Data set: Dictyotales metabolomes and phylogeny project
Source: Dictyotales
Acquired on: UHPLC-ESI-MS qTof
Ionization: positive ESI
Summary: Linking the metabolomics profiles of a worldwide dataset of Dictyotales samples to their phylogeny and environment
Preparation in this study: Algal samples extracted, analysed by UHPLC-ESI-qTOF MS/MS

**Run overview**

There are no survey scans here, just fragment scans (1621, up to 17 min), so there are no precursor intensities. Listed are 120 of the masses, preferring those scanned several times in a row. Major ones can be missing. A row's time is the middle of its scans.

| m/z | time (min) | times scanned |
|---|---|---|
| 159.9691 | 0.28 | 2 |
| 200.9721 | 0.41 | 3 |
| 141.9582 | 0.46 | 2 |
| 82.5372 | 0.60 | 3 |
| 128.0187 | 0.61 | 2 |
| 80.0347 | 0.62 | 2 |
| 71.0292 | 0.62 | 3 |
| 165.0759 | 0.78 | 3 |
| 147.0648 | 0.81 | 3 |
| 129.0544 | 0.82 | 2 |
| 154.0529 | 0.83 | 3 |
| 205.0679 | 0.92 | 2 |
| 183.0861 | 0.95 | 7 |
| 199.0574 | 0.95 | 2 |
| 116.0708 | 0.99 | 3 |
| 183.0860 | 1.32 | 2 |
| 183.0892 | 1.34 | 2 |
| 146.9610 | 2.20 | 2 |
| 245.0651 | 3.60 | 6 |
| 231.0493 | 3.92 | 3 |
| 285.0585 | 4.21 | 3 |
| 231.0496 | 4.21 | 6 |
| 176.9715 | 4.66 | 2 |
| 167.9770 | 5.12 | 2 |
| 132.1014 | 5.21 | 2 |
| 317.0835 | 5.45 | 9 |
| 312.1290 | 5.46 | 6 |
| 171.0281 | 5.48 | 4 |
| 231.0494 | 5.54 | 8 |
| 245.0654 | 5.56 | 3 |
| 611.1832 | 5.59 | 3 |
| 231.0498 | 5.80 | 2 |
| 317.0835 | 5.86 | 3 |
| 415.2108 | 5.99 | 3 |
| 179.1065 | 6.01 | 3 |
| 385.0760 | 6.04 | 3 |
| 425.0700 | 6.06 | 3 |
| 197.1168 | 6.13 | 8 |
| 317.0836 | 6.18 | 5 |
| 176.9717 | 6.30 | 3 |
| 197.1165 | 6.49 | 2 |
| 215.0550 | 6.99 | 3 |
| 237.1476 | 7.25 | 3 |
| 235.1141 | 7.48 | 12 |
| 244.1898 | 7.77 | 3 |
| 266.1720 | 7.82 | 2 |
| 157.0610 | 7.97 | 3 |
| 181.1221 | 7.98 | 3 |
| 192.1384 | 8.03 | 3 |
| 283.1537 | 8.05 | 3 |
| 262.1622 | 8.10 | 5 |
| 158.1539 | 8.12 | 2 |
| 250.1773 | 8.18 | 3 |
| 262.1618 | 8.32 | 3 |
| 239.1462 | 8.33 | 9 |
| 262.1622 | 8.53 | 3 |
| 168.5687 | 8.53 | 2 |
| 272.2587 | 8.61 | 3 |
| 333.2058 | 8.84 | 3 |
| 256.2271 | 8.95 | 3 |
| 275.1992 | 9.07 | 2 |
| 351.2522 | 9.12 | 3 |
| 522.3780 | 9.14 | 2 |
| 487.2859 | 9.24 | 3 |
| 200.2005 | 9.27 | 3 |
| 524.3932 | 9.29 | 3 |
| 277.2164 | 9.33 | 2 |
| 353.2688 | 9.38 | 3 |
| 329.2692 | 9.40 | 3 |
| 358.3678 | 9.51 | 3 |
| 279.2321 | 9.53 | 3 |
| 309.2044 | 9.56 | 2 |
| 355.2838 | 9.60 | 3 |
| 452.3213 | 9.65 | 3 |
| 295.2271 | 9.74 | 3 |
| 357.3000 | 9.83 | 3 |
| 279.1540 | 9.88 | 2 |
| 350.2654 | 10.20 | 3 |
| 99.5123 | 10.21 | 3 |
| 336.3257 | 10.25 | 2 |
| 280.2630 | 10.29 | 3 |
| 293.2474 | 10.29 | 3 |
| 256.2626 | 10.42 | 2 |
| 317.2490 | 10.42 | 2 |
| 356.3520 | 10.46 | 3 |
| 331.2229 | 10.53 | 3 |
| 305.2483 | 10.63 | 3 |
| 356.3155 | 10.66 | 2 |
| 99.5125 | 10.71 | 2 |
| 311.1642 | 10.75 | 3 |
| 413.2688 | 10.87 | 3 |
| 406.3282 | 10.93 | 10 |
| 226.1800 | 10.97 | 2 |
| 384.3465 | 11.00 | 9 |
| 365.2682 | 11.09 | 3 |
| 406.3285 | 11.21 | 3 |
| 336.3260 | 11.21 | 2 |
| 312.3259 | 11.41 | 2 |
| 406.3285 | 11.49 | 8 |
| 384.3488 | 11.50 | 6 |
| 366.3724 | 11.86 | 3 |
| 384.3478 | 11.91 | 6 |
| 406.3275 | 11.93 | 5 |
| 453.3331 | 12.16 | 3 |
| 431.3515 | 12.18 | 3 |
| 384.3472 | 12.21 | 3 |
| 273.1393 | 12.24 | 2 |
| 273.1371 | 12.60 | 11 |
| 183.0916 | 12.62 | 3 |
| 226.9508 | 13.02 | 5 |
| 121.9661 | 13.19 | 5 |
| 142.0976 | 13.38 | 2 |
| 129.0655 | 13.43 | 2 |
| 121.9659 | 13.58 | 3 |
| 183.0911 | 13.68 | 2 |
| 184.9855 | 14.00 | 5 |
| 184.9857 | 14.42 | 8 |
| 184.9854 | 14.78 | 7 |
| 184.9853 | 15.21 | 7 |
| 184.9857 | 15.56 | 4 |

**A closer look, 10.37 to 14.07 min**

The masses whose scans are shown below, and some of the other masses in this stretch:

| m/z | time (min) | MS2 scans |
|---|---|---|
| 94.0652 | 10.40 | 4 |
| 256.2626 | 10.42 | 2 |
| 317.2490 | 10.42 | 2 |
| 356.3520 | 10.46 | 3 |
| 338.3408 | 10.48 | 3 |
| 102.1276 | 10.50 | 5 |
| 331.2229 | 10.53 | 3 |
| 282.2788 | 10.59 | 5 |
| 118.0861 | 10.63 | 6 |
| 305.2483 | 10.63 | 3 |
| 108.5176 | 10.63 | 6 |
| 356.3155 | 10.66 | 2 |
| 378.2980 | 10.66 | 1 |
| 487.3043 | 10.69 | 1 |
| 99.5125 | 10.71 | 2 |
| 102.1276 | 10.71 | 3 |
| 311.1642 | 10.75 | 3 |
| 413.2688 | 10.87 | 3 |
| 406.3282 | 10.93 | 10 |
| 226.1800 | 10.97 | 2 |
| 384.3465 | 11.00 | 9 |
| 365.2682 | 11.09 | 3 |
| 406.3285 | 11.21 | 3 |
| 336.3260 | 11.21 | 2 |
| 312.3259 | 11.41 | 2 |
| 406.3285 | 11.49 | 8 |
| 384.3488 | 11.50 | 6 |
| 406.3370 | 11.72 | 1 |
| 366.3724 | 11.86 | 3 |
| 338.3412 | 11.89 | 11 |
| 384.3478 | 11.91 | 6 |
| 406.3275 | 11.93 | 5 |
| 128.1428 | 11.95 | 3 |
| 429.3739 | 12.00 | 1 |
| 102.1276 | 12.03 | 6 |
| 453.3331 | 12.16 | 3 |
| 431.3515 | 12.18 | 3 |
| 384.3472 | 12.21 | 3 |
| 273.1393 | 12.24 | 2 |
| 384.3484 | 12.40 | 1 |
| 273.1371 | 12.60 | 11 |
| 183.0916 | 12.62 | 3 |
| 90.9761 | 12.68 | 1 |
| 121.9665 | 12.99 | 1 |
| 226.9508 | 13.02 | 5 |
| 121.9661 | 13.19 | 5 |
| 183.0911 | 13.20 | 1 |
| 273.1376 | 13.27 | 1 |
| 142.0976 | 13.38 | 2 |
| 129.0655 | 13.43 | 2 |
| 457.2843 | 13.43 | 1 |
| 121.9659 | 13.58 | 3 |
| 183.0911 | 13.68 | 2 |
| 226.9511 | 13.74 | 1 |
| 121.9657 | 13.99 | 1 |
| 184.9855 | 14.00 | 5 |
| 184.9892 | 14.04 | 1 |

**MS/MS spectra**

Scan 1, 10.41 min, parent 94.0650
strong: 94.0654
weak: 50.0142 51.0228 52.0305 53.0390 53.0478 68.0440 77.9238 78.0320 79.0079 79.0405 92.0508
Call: The ion is C6H8N+. (p = 0.98). Class: Pyridines and derivatives. This scan alone may not settle the call.
Peak assignments:
50.0142: C4H2+•
51.0228: C4H3+ loss of C2H5N
53.0390: C4H5+ loss of C2H3N
94.0654: C6H8N+ precursor

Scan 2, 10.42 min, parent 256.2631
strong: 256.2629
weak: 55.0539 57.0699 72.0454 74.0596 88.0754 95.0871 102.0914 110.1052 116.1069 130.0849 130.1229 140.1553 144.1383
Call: Likely Palmitamide, CCCCCCCCCCCCCCCC(N)=O or a close isomer (C16H33NO, [M+H]+). (p = 0.74).
Peak assignments:
55.0539: C4H7+
57.0699: C4H9+
74.0596: C3H8NO+
88.0754: C4H10NO+
102.0914: C5H12NO+
116.1069: C6H14NO+
130.1229: C7H16NO+
144.1383: C8H18NO+
256.2629: C16H34NO+ precursor

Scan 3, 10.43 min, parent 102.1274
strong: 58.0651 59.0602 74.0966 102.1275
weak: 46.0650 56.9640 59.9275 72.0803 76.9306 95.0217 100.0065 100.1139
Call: [M+H]+ of C6H15N; best candidate, uncertain: Triethylamine, CCN(CC)CC. This scan alone may not settle the call. (p = 0.63).
Candidates for C6H15N [M+H]+, with the chance of each:
Triethylamine, CCN(CC)CC: 0.63
something else: 0.37
Peak assignments:
46.0650: C2H8N+ loss of C4H8
58.0651: C3H8N+ loss of C3H8
72.0803: C4H10N+ loss of C2H6
74.0966: C4H12N+ loss of C2H4
102.1275: C6H16N+ precursor

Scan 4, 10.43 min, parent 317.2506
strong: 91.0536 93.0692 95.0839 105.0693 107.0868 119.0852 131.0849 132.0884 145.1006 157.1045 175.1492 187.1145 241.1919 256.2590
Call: Candidate ion formulas, none certain: C18H37O2S+, score 0.61. The first would be C18H36O2S as [M+H]+. Assuming C18H37O2S+: peaks explained: 187.1145 C10H19OS+, 157.1045 C9H17S+, 119.0852 C9H11+, 105.0693 C8H9+, 93.0692 C7H9+, 91.0536 C7H7+. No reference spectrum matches.

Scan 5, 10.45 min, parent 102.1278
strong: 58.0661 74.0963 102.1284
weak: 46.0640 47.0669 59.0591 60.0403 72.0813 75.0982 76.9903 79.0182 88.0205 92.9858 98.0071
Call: [M+H]+ of C6H15N; best candidate, uncertain: Triethylamine, CCN(CC)CC. This scan alone may not settle the call. (p = 0.61).
Candidates for C6H15N [M+H]+, with the chance of each:
Triethylamine, CCN(CC)CC: 0.61
something else: 0.39
Peak assignments:
58.0661: C3H8N+ loss of C3H8
72.0813: C4H10N+ loss of C2H6
74.0963: C4H12N+ loss of C2H4
102.1284: C6H16N+ precursor

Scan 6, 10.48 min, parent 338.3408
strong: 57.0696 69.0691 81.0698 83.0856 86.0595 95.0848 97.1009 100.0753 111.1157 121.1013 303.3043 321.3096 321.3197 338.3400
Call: Probably FA 22:1 amide, C22H43NO, as [M+H]+. (p = 0.83).
Peak assignments:
57.0696: C4H9+
69.0691: C5H9+
81.0698: C6H9+
83.0856: C6H11+
86.0595: C4H8NO+
95.0848: C7H11+
97.1009: C7H13+
100.0753: C5H10NO+
121.1013: C9H13+
303.3043: C22H39+ loss of H2O + NH3
338.3400: C22H44NO+ precursor

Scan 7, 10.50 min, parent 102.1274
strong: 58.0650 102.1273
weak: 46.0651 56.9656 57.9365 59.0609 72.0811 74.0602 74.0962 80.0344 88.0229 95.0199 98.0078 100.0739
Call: [M+H]+ of C6H15N; best candidate, uncertain: Triethylamine, CCN(CC)CC. This scan alone may not settle the call. (p = 0.61).
Candidates for C6H15N [M+H]+, with the chance of each:
Triethylamine, CCN(CC)CC: 0.61
something else: 0.39
Peak assignments:
46.0651: C2H8N+ loss of C4H8
58.0650: C3H8N+ loss of C3H8
72.0811: C4H10N+ loss of C2H6
74.0962: C4H12N+ loss of C2H4
102.1273: C6H16N+ precursor

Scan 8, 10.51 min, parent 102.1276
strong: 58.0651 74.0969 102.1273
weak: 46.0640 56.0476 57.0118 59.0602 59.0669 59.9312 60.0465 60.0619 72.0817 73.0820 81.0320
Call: [M+H]+ of C6H15N; best candidate, uncertain: Triethylamine, CCN(CC)CC. (p = 0.61). Class: Organonitrogen compounds. This scan alone may not settle the call.
Candidates for C6H15N [M+H]+, with the chance of each:
Triethylamine, CCN(CC)CC: 0.61
something else: 0.39
Peak assignments:
58.0651: C3H8N+ loss of C3H8
72.0817: C4H10N+ loss of C2H6
74.0969: C4H12N+ loss of C2H4
102.1273: C6H16N+ precursor

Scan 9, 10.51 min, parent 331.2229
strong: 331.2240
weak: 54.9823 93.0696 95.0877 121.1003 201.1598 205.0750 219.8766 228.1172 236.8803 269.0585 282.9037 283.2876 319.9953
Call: Best ion formula, uncertain: C19H32NaO3+. This ion alone may not settle the call.

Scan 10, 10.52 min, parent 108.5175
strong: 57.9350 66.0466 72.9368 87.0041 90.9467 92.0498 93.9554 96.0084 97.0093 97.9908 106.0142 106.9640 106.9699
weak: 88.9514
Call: No formula scored well. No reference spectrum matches.

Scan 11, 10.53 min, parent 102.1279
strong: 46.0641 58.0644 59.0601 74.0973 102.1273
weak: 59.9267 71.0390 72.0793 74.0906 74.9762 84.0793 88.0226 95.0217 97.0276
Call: [M+H]+ of C6H15N; best candidate, uncertain: Triethylamine, CCN(CC)CC. (p = 0.64).
Candidates for C6H15N [M+H]+, with the chance of each:
Triethylamine, CCN(CC)CC: 0.64
something else: 0.36
Peak assignments:
46.0641: C2H8N+ loss of C4H8
58.0644: C3H8N+ loss of C3H8
74.0973: C4H12N+ loss of C2H4
102.1273: C6H16N+ precursor

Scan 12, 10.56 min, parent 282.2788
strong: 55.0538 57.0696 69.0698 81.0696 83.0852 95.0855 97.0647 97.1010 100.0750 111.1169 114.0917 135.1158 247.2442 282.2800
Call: A weak lead: FA 18:1 amide, C18H35NO, [M+H]+. (p = 0.51).
Peak assignments:
55.0538: C4H7+
57.0696: C4H9+
69.0698: C5H9+
81.0696: C6H9+
83.0852: C6H11+
95.0855: C7H11+
97.0647: C6H9O+
97.1010: C7H13+
100.0750: C5H10NO+
111.1169: C8H15+
114.0917: C6H12NO+
282.2800: C18H36NO+ precursor

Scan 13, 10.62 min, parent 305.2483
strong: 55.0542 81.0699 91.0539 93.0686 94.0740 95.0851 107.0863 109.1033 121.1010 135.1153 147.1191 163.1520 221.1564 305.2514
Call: Low-mass fragments fit 121.1010 C9H13+, 107.0863 C8H11+, 95.0851 C7H11+, 91.0539 C7H7+, 81.0699 C6H9+, 55.0542 C4H7+. Possible markers: 91.0539 (benzyl or tropylium). No formula scored well. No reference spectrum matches.

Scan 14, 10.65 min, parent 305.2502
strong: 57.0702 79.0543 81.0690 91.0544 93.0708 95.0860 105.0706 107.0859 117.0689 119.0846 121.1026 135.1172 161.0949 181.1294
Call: Low-mass fragments fit 105.0706 C8H9+, 95.0860 C7H11+, 93.0708 C7H9+, 91.0544 C7H7+, 81.0690 C6H9+, 79.0543 C6H7+, 57.0702 C4H9+. Possible markers: 91.0544 (benzyl or tropylium). No formula scored well. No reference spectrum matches.

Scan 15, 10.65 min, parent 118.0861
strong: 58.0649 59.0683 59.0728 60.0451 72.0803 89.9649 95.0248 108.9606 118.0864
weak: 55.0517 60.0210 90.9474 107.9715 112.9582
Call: Neutral losses: CH2O2 to 72.0803, C2H4O2 to 58.0649. Low-mass fragments fit 72.0803 C4H10N+, 60.0451 C2H6NO+, 58.0649 C3H8N+. Candidate ion formulas, none certain: C5H12NO2+, score 0.39. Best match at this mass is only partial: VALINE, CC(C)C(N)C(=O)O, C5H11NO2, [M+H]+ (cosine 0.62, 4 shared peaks).

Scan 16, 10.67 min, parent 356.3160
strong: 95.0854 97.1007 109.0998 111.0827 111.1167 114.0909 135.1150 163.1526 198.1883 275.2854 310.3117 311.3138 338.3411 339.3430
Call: Best ion formula, uncertain: C21H42NO3+.

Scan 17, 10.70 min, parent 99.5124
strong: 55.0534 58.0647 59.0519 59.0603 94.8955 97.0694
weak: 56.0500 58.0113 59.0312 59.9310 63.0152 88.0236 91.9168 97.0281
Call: No formula scored well. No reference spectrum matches.

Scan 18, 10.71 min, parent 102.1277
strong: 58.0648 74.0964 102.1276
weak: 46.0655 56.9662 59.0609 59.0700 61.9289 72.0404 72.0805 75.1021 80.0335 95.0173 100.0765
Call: [M+H]+ of C6H15N; best candidate, uncertain: Triethylamine, CCN(CC)CC. This scan alone may not settle the call. (p = 0.63).
Candidates for C6H15N [M+H]+, with the chance of each:
Triethylamine, CCN(CC)CC: 0.63
something else: 0.37
Peak assignments:
46.0655: C2H8N+ loss of C4H8
58.0648: C3H8N+ loss of C3H8
72.0805: C4H10N+ loss of C2H6
74.0964: C4H12N+ loss of C2H4
102.1276: C6H16N+ precursor

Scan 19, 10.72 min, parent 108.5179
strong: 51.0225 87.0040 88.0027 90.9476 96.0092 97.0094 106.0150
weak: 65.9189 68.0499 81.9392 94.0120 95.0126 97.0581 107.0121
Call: No formula scored well. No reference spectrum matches.

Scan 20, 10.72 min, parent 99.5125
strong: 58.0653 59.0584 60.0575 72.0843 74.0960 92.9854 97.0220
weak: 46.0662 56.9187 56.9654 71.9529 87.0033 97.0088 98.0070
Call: No formula scored well. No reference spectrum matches.

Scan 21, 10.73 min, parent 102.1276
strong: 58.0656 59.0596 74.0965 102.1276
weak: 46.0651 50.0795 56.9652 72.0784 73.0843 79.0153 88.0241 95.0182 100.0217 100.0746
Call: [M+H]+ of C6H15N; best candidate, uncertain: Triethylamine, CCN(CC)CC. This scan alone may not settle the call. (p = 0.63).
Candidates for C6H15N [M+H]+, with the chance of each:
Triethylamine, CCN(CC)CC: 0.63
something else: 0.37
Peak assignments:
46.0651: C2H8N+ loss of C4H8
58.0656: C3H8N+ loss of C3H8
74.0965: C4H12N+ loss of C2H4
102.1276: C6H16N+ precursor

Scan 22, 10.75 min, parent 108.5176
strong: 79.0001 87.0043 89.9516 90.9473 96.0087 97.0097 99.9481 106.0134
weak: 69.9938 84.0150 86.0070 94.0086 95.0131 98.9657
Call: No formula scored well. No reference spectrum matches.

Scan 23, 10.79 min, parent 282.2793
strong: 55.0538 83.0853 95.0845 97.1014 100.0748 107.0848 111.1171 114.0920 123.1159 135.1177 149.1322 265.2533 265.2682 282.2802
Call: A weak lead: FA 18:1 amide, C18H35NO, [M+H]+. (p = 0.51).
Peak assignments:
55.0538: C4H7+
83.0853: C6H11+
97.1014: C7H13+
100.0748: C5H10NO+
107.0848: C8H11+
111.1171: C8H15+
114.0920: C6H12NO+
123.1159: C9H15+
135.1177: C10H15+
149.1322: C11H17+
265.2533: C18H33O+ loss of NH3
282.2802: C18H36NO+ precursor

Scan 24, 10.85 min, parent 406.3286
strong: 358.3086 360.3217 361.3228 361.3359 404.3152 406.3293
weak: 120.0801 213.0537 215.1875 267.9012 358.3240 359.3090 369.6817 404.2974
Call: Best ion formula, uncertain: C25H44NO3+. This scan alone may not settle the call.

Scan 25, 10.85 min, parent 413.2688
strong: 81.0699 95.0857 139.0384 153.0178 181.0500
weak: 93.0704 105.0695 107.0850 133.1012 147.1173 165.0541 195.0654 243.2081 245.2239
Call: Tentatively Moniliferanone B, CCCCCC=CCC=CCC=CCC=CCCCC(=O)c1c(O)cc(O)cc1O or a related isomer (C26H36O4, [M+H]+). (p = 0.62).
Peak assignments:
81.0699: C6H9+
93.0704: C7H9+
95.0857: C7H11+
105.0695: C8H9+
107.0850: C8H11+
133.1012: C10H13+
139.0384: C7H7O3+
147.1173: C11H15+
153.0178: C7H5O4+
165.0541: C9H9O3+
181.0500: C9H9O4+
195.0654: C10H11O4+

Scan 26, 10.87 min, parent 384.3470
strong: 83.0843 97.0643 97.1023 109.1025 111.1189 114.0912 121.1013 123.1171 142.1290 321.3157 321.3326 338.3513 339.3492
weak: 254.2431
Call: Best ion formula, uncertain: C23H46NO3+.

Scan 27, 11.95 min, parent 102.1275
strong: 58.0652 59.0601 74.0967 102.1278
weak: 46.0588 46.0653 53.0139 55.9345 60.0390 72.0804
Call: [M+H]+ of C6H15N, probably Triethylamine, CCN(CC)CC. (p = 0.82).
Candidates for C6H15N [M+H]+, with the chance of each:
Triethylamine, CCN(CC)CC: 0.82
something else: 0.18
Peak assignments:
46.0653: C2H8N+ loss of C4H8
58.0652: C3H8N+ loss of C3H8
72.0804: C4H10N+ loss of C2H6
74.0967: C4H12N+ loss of C2H4
102.1278: C6H16N+ precursor

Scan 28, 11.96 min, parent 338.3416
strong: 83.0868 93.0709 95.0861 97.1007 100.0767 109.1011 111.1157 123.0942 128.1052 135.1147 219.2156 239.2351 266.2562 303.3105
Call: Low-mass fragments fit 109.1011 C8H13+, 97.1007 C7H13+, 95.0861 C7H11+. No formula scored well. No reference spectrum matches.

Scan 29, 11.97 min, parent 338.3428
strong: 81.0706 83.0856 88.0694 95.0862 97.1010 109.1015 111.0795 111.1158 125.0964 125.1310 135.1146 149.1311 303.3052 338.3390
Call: Neutral losses: H2O + NH3 to 303.3052. Candidate ion formulas, none certain: C22H44NO+, score 0.54. The first would be C22H43NO as [M+H]+. Assuming C22H44NO+: assigned product ions: 303.3052 C22H39+, 125.0964 C8H13O+, 111.0795 C7H11O+, 109.1015 C8H13+, 97.1010 C7H13+, 95.0862 C7H11+, 83.0856 C6H11+, 81.0706 C6H9+. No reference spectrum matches.

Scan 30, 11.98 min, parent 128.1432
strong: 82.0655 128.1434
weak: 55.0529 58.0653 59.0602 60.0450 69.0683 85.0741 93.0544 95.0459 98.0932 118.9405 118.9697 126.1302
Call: C8H18N+; most likely C8H17N as [M+H]+. No structure assigned.

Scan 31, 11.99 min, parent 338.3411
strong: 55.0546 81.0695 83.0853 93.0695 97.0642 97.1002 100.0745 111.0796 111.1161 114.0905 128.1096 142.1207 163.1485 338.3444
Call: Candidate ion formulas, none certain: C22H44NO+, score 0.79. The first would be C22H43NO as [M+H]+. Assuming C22H44NO+: assigned product ions: 163.1485 C12H19+, 114.0905 C6H12NO+, 111.1161 C8H15+, 111.0796 C7H11O+, 97.1002 C7H13+, 97.0642 C6H9O+, 93.0695 C7H9+, 83.0853 C6H11+, 81.0695 C6H9+, 55.0546 C4H7+. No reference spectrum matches.

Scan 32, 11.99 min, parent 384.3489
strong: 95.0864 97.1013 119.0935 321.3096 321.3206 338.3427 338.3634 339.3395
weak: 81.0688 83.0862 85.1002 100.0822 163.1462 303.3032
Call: The ion is C23H46NO3+. This scan alone may not settle the call. (p = 0.98).
Peak assignments:
83.0862: C6H11+
85.1002: C6H13+
95.0864: C7H11+
97.1013: C7H13+
303.3032: C22H39+
338.3427: C22H44NO+ loss of CH2O2

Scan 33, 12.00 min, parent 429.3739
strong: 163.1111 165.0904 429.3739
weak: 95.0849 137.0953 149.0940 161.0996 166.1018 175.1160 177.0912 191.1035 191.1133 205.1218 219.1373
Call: The ion is C29H49O2+. (p = 0.92). Class: Prenol lipids. This scan alone may not settle the call.
Candidates for C29H48O2 [M+H]+, with the chance of each:
Cc1c(C)c2c(c(C)c1O)CCC(C)(C=CCC(C)CCCC(C)CCCC(C)C)O2: 0.21
something else: 0.79
Peak assignments:
95.0849: C7H11+
137.0953: C9H13O+
163.1111: C11H15O+
165.0904: C10H13O2+
177.0912: C11H13O2+
205.1218: C13H17O2+
219.1373: C14H19O2+
429.3739: C29H49O2+ precursor

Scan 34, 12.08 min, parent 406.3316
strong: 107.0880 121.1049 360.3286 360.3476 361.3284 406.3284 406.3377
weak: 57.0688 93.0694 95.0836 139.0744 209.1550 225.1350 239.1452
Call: Best ion formula, uncertain: C25H44NO3+.

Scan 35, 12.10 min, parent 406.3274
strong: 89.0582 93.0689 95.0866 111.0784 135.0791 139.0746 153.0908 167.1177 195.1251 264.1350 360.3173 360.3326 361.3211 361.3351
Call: The ion is C23H45NNaO3+. This ion alone may not settle the call.

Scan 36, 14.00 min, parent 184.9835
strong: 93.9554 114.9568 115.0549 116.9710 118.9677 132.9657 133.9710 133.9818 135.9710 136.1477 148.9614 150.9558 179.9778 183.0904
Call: No formula scored well. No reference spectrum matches.

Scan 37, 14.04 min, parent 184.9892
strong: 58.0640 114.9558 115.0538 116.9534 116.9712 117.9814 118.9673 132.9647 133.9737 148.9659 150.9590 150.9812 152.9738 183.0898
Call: Likely inorganic or metal-containing ion. (p = 0.65)

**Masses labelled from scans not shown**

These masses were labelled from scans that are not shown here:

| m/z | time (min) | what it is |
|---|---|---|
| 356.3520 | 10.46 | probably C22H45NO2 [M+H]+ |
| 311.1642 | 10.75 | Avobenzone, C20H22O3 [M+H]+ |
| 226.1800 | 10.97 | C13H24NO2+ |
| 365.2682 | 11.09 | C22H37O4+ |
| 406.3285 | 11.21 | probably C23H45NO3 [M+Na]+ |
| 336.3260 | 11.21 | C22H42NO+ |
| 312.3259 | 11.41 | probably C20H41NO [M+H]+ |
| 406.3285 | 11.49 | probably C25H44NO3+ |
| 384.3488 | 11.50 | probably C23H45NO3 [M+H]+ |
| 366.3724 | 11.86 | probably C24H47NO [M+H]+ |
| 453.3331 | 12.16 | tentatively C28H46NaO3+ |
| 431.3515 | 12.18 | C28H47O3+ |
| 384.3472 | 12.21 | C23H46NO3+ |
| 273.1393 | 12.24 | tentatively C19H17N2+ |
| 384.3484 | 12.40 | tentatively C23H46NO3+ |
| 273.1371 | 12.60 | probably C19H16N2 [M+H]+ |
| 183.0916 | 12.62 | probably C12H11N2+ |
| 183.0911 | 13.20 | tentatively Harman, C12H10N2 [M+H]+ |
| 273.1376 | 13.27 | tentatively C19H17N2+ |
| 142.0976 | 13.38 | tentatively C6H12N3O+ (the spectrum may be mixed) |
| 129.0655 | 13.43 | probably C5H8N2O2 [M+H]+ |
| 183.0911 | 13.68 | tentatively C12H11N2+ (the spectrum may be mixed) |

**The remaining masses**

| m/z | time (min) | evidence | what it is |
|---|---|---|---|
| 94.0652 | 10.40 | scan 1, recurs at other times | probably C6H8N+ (perhaps background, or a peak's tail) |
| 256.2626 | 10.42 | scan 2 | likely Palmitamide or an isomer, C16H33NO [M+H]+, usually a lab contaminant |
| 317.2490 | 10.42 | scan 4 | no label |
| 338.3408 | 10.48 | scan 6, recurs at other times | likely FA 22:1 amide, C22H43NO [M+H]+, usually a lab contaminant (perhaps background, or a peak's tail) |
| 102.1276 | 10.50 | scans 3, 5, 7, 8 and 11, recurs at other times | tentatively Triethylamine, C6H15N [M+H]+, usually a lab contaminant (perhaps background, or a peak's tail) |
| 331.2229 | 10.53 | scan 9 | tentatively C19H32NaO3+ |
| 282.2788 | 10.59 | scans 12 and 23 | tentatively FA 18:1 amide, C18H35NO [M+H]+, usually a lab contaminant |
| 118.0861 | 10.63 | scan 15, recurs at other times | no label (perhaps background, or a peak's tail) |
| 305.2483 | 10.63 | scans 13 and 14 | no label |
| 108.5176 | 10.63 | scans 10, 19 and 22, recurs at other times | no label (perhaps background, or a peak's tail) |
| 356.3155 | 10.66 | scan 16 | tentatively C21H42NO3+ |
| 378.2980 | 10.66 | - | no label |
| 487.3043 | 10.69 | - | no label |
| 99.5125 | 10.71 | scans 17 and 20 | no label |
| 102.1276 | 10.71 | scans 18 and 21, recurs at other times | tentatively Triethylamine, C6H15N [M+H]+, usually a lab contaminant (perhaps background, or a peak's tail) |
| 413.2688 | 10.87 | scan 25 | tentatively Moniliferanone B or an isomer, C26H36O4 [M+H]+ |
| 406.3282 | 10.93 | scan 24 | tentatively C25H44NO3+ |
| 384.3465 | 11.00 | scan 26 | tentatively C23H46NO3+ |
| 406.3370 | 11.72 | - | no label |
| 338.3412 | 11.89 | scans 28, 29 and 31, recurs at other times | no label (perhaps background, or a peak's tail) |
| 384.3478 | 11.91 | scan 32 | probably C23H46NO3+ |
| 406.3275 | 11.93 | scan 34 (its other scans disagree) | tentatively C25H44NO3+ |
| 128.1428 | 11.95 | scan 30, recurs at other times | probably C8H17N [M+H]+ (perhaps background, or a peak's tail) |
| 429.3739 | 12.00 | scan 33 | probably C29H49O2+ |
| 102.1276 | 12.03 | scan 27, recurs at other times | likely Triethylamine, C6H15N [M+H]+, usually a lab contaminant (perhaps background, or a peak's tail) |
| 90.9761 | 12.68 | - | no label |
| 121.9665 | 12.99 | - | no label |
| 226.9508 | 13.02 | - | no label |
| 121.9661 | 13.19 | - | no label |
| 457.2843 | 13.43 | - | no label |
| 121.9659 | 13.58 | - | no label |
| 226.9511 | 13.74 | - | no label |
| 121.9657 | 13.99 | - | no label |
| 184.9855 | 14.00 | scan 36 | no label |
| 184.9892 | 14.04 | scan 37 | probably an inorganic or metal-containing ion |